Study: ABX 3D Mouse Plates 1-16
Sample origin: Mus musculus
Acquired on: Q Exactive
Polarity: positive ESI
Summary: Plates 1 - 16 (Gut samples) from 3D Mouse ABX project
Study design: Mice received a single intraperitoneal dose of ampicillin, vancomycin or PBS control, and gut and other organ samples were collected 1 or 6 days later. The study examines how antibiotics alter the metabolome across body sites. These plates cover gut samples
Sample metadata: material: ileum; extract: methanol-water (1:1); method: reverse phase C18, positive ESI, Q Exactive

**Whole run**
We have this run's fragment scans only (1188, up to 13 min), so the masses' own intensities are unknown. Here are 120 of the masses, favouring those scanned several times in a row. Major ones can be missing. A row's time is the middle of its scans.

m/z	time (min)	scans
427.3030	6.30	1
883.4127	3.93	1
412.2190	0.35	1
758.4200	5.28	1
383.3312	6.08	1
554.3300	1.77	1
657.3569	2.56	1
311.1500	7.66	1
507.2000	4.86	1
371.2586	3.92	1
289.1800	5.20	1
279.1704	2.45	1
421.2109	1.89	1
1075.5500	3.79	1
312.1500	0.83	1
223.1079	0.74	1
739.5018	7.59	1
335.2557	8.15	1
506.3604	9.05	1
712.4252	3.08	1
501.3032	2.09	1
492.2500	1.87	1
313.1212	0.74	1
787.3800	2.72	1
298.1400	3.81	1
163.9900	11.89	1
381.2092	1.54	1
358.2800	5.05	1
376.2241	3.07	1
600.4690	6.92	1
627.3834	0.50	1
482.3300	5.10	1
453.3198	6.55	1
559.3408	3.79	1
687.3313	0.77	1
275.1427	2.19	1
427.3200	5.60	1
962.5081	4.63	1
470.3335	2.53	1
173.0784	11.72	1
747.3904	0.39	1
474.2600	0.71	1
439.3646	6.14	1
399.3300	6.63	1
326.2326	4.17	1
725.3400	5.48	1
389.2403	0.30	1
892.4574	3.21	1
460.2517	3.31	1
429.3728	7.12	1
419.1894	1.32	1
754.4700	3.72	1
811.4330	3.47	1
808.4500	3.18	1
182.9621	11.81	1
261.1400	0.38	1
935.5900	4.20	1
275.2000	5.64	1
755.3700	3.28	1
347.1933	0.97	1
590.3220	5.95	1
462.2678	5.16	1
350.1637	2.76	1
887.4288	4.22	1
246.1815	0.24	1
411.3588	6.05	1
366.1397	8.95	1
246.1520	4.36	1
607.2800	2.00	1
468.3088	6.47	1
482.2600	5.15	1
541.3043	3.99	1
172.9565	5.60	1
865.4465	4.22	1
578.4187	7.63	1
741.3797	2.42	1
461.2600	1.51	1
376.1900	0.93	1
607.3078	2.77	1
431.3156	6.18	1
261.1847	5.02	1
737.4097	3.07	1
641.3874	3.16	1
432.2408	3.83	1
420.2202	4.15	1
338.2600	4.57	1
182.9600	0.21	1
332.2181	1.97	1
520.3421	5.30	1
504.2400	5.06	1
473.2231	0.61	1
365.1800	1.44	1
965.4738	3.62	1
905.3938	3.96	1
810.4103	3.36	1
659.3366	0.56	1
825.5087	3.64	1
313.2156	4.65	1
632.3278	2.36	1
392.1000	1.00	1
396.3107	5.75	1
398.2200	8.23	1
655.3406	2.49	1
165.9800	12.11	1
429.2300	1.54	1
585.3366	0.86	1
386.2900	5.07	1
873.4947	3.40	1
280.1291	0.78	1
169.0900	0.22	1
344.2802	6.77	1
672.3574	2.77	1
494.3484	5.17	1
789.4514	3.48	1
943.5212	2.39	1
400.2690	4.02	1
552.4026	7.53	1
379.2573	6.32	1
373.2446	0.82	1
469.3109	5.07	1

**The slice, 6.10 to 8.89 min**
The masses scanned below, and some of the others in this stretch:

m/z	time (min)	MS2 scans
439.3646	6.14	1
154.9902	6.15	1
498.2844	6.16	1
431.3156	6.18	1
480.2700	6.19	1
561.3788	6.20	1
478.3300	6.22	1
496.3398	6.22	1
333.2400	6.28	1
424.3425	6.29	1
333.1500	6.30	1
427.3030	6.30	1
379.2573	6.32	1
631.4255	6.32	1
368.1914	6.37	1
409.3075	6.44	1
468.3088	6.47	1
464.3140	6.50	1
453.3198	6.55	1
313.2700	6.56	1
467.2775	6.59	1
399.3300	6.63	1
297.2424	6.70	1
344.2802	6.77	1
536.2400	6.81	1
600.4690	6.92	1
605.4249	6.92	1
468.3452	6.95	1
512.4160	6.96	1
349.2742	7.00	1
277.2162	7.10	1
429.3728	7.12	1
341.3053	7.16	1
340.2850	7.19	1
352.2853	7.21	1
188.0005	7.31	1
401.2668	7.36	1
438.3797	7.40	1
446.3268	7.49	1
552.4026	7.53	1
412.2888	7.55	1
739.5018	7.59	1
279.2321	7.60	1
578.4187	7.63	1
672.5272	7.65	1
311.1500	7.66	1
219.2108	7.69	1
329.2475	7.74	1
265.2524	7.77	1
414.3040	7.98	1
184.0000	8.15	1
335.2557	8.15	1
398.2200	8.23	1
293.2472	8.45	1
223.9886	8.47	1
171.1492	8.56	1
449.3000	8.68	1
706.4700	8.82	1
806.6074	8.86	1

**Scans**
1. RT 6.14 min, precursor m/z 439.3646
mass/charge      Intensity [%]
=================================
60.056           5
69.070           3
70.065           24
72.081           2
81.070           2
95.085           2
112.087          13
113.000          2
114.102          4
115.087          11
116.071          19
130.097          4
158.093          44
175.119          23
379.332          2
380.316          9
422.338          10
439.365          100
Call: A weak lead: FA 18:1 amide of arginine, C24H46N4O3, [M+H]+.
Assigned peaks: 69.070 = C5H9+; 70.065 = C4H8N+; 72.081 = C4H10N+; 81.070 = C6H9+; 95.085 = C7H11+; 112.087 = C5H10N3+; 114.102 = C5H12N3+; 115.087 = C5H11N2O+; 116.071 = C5H10NO2+; 130.097 = C5H12N3O+; 158.093 = C6H12N3O2+; 175.119 = C6H15N4O2+; 379.332 = C23H43N2O2+ (loss of CH4N2O); 380.316 = C23H42NO3+ (loss of CH5N3); 422.338 = C24H44N3O3+ (loss of NH3); 439.365 = precursor

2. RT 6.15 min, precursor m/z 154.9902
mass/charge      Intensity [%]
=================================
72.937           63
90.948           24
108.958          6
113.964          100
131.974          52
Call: Reads as inorganic or metal-containing ion.

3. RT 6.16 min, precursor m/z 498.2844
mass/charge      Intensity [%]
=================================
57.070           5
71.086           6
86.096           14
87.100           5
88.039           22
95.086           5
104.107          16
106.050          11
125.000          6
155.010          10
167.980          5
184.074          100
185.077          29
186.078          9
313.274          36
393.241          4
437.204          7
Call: A weak lead: LPS 16:0, C22H44NO9P, [M+H]+.
Assigned peaks: 57.070 = C4H9+; 71.086 = C5H11+; 86.096 = C5H12N+; 88.039 = C3H6NO2+; 95.086 = C7H11+; 104.107 = C5H14NO+; 106.050 = C3H8NO3+; 125.000 = C2H6O4P+; 155.010 = C3H8O5P+; 184.074 = C5H15NO4P+; 313.274 = C19H37O3+ (loss of C3H8NO6P); 393.241 = C19H38O6P+ (loss of C3H7NO3)

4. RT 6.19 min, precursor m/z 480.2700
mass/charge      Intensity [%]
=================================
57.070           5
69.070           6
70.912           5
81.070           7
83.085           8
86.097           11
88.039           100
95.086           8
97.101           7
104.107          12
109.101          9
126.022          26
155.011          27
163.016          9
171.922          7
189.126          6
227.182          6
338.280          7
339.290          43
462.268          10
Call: Ion formula probably C22H43NO8P+.
Assigned peaks: 57.070 = C4H9+; 69.070 = C5H9+; 81.070 = C6H9+; 83.085 = C6H11+; 86.097 = C5H12N+; 88.039 = C3H6NO2+; 95.086 = C7H11+; 97.101 = C7H13+; 104.107 = C5H14NO+; 109.101 = C8H13+; 155.011 = C3H8O5P+; 163.016 = C5H8O4P+; 339.290 = C21H39O3+ (loss of CH4NO5P)

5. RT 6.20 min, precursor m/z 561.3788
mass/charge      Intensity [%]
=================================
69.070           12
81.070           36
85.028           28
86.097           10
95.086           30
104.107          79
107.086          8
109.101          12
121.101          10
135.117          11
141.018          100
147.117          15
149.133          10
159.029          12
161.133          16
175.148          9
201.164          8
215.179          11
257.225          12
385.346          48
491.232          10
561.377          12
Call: Losses from the precursor: C6H8O6 to 385.346. Low-mass fragments fit 161.133 C12H17+, 159.029 C6H7O5+, 149.133 C11H17+, 147.117 C11H15+, 135.117 C10H15+, 121.101 C9H13+, 109.101 C8H13+, 107.086 C8H11+, 104.107 C5H14NO+, 95.086 C7H11+, 86.097 C5H12N+, 85.028 C4H5O2+, 81.070 C6H9+, 69.070 C5H9+. Possible markers: 104.107 (choline).

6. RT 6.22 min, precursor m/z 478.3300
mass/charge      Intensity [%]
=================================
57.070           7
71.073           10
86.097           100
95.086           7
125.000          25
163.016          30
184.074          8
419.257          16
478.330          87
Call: Probably LPC 16:0, C24H50NO7P, as [M+H-H2O]+.
Assigned peaks: 57.070 = C4H9+; 86.097 = C5H12N+; 95.086 = C7H11+; 125.000 = C2H6O4P+; 163.016 = C5H8O4P+; 184.074 = C5H15NO4P+; 419.257 = C21H40O6P+ (loss of C3H9N); 478.330 = precursor

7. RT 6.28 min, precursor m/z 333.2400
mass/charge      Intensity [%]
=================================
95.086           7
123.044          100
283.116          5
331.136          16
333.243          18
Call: Ion formula probably C19H34NaO3+. This ion alone may not settle the call.
Assigned peaks: 95.086 = C7H11+; 123.044 = C7H7O2+; 333.243 = precursor

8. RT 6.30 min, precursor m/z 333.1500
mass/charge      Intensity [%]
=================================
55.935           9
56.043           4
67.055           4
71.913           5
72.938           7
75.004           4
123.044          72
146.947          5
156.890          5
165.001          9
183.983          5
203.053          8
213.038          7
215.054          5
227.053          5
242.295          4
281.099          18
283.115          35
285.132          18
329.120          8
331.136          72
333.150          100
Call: Low-mass fragments fit 123.044 C7H7O2+, 67.055 C5H7+.

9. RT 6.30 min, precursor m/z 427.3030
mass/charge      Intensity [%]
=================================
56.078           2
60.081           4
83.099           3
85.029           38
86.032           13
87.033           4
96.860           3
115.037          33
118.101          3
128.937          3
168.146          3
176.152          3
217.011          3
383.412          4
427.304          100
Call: C22H44NaO6+; most likely C22H44O6 as [M+Na]+. No structure assigned. This scan alone may not settle the call.
Assigned peaks: 85.029 = C4H5O2+; 115.037 = C3H8NaO3+; 427.304 = precursor

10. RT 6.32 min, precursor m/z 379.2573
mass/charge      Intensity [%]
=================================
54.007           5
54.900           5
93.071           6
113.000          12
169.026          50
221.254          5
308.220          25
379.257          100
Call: Ion formula probably C19H36N2NaO4+. This scan alone may not settle the call.
Assigned peaks: 93.071 = C7H9+; 308.220 = C16H31NNaO3+ (loss of C3H5NO); 379.257 = precursor

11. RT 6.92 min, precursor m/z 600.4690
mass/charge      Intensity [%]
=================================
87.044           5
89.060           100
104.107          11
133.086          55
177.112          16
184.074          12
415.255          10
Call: [M+NH4]+ of C30H62O10; probably Polidocanol, CCCCCCCCCCCCOCCOCCOCCOCCOCCOCCOCCOCCOCCO or a near isomer.
Assigned peaks: 87.044 = C4H7O2+; 89.060 = C4H9O2+; 133.086 = C6H13O3+; 177.112 = C8H17O4+; 415.255 = C18H39O10+ (loss of C12H27N)

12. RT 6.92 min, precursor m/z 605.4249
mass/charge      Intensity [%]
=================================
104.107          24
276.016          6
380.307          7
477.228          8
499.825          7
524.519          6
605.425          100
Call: Elutes with scan 11, and the two masses fit one molecule, C30H62O10, as [M+NH4]+ there and [M+Na]+ here. Without that clue: Ion formula probably C35H58N4NaOS+. This scan alone may not settle the call.
Assigned peaks: 104.107 = C5H14NO+; 605.425 = precursor

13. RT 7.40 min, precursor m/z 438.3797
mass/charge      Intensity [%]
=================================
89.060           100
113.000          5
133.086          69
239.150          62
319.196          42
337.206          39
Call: C23H52NO6+; most likely C23H48O6 as [M+NH4]+. No structure assigned.
Chance of each structure for C23H48O6 [M+NH4]+: 0.14 2-[2-[2-[2-(2-tridecoxyethoxy)ethoxy]ethoxy]ethoxy]ethanol, CCCCCCCCCCCCCOCCOCCOCCOCCOCCO; 0.09 CCCCCCCCCCCC(C)OCCOCCOCCOCCOCCO (in silico); 0.03 CCCCCCCC(CCCCC)OCCOCCOCCOCCOCCO; 0.74 other
Assigned peaks: 239.150 = C10H23O6+ (loss of C13H29N)

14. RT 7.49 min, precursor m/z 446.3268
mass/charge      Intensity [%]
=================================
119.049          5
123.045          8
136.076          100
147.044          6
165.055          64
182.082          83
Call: The ion is C27H44NO4+.
Assigned peaks: 119.049 = C8H7O+; 123.045 = C7H7O2+; 136.076 = C8H10NO+; 147.044 = C9H7O2+; 165.055 = C9H9O3+; 182.082 = C9H12NO3+

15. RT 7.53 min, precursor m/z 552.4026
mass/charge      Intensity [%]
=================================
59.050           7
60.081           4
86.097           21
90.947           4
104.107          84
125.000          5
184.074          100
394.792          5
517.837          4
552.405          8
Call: [M+H]+ of LPC 20:0, C28H58NO7P (rule-based lipid annotation). The spectrum gives chain length, not branching or attachment site.
Assigned peaks: 59.050 = C3H7O+; 60.081 = C3H10N+; 86.097 = C5H12N+; 104.107 = C5H14NO+; 125.000 = C2H6O4P+; 184.074 = C5H15NO4P+; 552.405 = precursor

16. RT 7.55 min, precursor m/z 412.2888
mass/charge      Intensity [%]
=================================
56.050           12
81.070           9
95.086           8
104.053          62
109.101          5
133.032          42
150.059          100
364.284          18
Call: C23H42NO3S+; most likely C23H41NO3S as [M+H]+. No structure assigned.
Assigned peaks: 56.050 = C3H6N+; 81.070 = C6H9+; 95.086 = C7H11+; 104.053 = C4H10NS+; 109.101 = C8H13+; 133.032 = C5H9O2S+; 150.059 = C5H12NO2S+; 364.284 = C22H38NO3+ (loss of CH4S)

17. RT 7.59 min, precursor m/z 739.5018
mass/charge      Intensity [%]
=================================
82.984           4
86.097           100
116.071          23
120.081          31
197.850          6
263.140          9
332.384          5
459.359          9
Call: C42H67N4O7+; most likely C42H66N4O7 as [M+H]+. No structure assigned. Likely class: Carboxylic acids and derivatives.
Chance of each structure for C42H66N4O7 [M+H]+: 0.18 CCCCCC=CCC=CCCCCCCCC(=O)NC(C(=O)NC(C(=O)NC(Cc1ccccc1)C(=O)N1CCCC1C(=O)O)C(C)CC)C(C)O (in silico); 0.82 other
Assigned peaks: 86.097 = C5H12N+; 116.071 = C5H10NO2+; 120.081 = C8H10N+; 263.140 = C14H19N2O3+; 459.359 = C28H47N2O3+

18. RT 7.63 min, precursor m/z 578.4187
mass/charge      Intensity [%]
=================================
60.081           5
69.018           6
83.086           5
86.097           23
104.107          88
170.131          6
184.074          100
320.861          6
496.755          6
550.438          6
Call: Fragments are those of a lysophosphatidylcholine. Mass fits LPC 22:1, C30H60NO7P, as [M+H]+. The chain is known only by its carbons and double bonds.
Assigned peaks: 60.081 = C3H10N+; 83.086 = C6H11+; 86.097 = C5H12N+; 104.107 = C5H14NO+; 184.074 = C5H15NO4P+

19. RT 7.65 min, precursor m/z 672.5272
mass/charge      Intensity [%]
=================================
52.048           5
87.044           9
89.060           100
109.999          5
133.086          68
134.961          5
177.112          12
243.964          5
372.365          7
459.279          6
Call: C34H74NO11+; most likely C34H70O11 as [M+NH4]+. No structure assigned. Likely class: Organooxygen compounds.
Chance of each structure for C34H70O11 [M+NH4]+: 0.28 CCCCCCCCCCCCCCOCCOCCOCCOCCOCCOCCOCCOCCOCCOCCO; 0.05 CCCCCCCCCCCCC(C)OCCOCCOCCOCCOCCOCCOCCOCCOCCOCCO (in silico); 0.67 other
Assigned peaks: 87.044 = C4H7O2+; 89.060 = C4H9O2+; 133.086 = C6H13O3+; 177.112 = C8H17O4+; 459.279 = C20H43O11+

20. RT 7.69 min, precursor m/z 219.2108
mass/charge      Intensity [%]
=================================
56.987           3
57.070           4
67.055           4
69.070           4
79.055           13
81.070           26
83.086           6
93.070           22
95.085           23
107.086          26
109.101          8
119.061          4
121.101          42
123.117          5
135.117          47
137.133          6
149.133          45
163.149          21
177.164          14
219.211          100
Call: The ion is C16H27+.
Assigned peaks: 57.070 = C4H9+ (loss of C12H18); 67.055 = C5H7+ (loss of C11H20); 69.070 = C5H9+ (loss of C11H18); 79.055 = C6H7+ (loss of C10H20); 81.070 = C6H9+ (loss of C10H18); 83.086 = C6H11+ (loss of C10H16); 93.070 = C7H9+ (loss of C9H18); 95.085 = C7H11+ (loss of C9H16); 107.086 = C8H11+ (loss of C8H16); 109.101 = C8H13+ (loss of C8H14); 121.101 = C9H13+ (loss of C7H14); 123.117 = C9H15+ (loss of C7H12); 135.117 = C10H15+ (loss of C6H12); 137.133 = C10H17+ (loss of C6H10); 149.133 = C11H17+ (loss of C5H10); 163.149 = C12H19+ (loss of C4H8); 177.164 = C13H21+ (loss of C3H6); 219.211 = precursor

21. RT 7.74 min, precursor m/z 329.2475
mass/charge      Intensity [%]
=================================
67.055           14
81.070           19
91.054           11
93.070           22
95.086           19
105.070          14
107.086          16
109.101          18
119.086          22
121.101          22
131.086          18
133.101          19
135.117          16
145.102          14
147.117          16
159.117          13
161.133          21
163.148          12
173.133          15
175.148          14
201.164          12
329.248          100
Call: The ion is C22H33O2+. Likely class: Fatty Acyls.
Assigned peaks: 67.055 = C5H7+; 81.070 = C6H9+; 91.054 = C7H7+; 93.070 = C7H9+; 95.086 = C7H11+; 105.070 = C8H9+; 107.086 = C8H11+; 109.101 = C8H13+; 119.086 = C9H11+; 121.101 = C9H13+; 131.086 = C10H11+ (loss of C12H22O2); 133.101 = C10H13+ (loss of C12H20O2); 135.117 = C10H15+ (loss of C12H18O2); 145.102 = C11H13+ (loss of C11H20O2); 147.117 = C11H15+ (loss of C11H18O2); 159.117 = C12H15+ (loss of C10H18O2); 161.133 = C12H17+ (loss of C10H16O2); 163.148 = C12H19+ (loss of C10H14O2); 173.133 = C13H17+ (loss of C9H16O2); 175.148 = C13H19+ (loss of C9H14O2); 201.164 = C15H21+ (loss of C7H12O2); 329.248 = precursor

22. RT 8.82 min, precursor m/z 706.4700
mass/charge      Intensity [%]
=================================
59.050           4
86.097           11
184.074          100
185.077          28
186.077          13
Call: The ion is C36H69NO10P+.
Assigned peaks: 59.050 = C3H7O+; 86.097 = C5H12N+; 184.074 = C5H15NO4P+

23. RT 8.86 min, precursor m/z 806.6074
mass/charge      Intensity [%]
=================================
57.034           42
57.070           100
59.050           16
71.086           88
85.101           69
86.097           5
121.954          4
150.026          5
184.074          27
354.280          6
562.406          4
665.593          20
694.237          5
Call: Low-mass fragments fit 86.097 C5H12N+, 85.101 C6H13+, 71.086 C5H11+, 59.050 C3H7O+, 57.070 C4H9+, 57.034 C3H5O+.

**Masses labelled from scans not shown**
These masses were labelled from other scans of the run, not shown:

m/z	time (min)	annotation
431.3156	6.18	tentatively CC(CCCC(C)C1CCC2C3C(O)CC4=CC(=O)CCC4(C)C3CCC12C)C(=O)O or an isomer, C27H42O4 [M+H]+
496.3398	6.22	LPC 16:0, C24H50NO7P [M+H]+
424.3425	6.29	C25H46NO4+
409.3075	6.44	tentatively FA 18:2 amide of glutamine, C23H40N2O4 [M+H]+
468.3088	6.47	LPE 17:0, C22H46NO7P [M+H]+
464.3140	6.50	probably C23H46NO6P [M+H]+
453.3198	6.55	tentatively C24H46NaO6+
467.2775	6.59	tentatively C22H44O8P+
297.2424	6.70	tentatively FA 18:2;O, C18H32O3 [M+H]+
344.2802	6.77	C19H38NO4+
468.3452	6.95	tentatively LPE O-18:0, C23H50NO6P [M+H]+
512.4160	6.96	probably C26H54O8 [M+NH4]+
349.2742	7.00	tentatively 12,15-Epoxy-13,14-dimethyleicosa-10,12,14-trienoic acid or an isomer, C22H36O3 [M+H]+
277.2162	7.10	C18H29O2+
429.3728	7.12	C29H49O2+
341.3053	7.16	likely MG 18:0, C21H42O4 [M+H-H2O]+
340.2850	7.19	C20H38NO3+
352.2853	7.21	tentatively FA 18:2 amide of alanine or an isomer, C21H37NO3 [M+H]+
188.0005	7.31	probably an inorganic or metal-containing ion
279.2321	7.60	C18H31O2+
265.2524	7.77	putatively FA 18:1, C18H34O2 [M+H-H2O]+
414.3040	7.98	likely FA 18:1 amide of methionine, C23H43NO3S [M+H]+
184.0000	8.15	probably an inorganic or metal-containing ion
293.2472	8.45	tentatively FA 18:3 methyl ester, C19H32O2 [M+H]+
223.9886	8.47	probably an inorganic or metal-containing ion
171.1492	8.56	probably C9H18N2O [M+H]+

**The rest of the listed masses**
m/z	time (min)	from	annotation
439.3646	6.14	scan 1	tentatively FA 18:1 amide of arginine, C24H46N4O3 [M+H]+
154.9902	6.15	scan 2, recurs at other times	probably an inorganic or metal-containing ion (perhaps background, or a peak's tail)
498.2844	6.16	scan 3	tentatively LPS 16:0, C22H44NO9P [M+H]+
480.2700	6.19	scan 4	tentatively C22H43NO8P+
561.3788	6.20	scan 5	unknown
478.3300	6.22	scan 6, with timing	probably [M+H-H2O]+ of the molecule that gives 496.3398 (LPC 16:0)
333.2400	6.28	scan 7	tentatively C19H34NaO3+
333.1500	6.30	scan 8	unknown
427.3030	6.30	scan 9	probably C22H44O6 [M+Na]+
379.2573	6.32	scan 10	tentatively C19H36N2NaO4+
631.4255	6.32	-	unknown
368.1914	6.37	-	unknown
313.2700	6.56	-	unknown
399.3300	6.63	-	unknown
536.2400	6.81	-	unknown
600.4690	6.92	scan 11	likely Polidocanol or an isomer, C30H62O10 [M+NH4]+, usually a lab contaminant
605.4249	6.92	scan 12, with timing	tentatively C35H58N4NaOS+, though it may just be [M+Na]+ of the molecule that gives 600.4690 (likely Polidocanol or an isomer), usually a lab contaminant
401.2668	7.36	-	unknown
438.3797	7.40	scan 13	probably C23H48O6 [M+NH4]+
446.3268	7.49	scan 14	C27H44NO4+
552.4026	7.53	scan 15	LPC 20:0, C28H58NO7P [M+H]+
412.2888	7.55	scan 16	probably C23H41NO3S [M+H]+
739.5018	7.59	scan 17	probably C42H66N4O7 [M+H]+
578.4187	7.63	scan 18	LPC 22:1, C30H60NO7P [M+H]+
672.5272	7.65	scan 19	probably C34H70O11 [M+NH4]+, in a PEG-type series, so probably a contaminant
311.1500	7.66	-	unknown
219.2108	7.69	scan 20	C16H27+
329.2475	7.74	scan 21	C22H33O2+
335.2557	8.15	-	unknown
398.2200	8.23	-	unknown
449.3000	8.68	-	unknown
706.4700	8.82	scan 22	C36H69NO10P+
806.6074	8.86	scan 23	unknown

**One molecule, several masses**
- At 6.22 min, 2 masses probably come from one molecule, LPC 16:0 (C24H50NO7P): 496.3398 [M+H]+ and 478.3300 [M+H-H2O]+.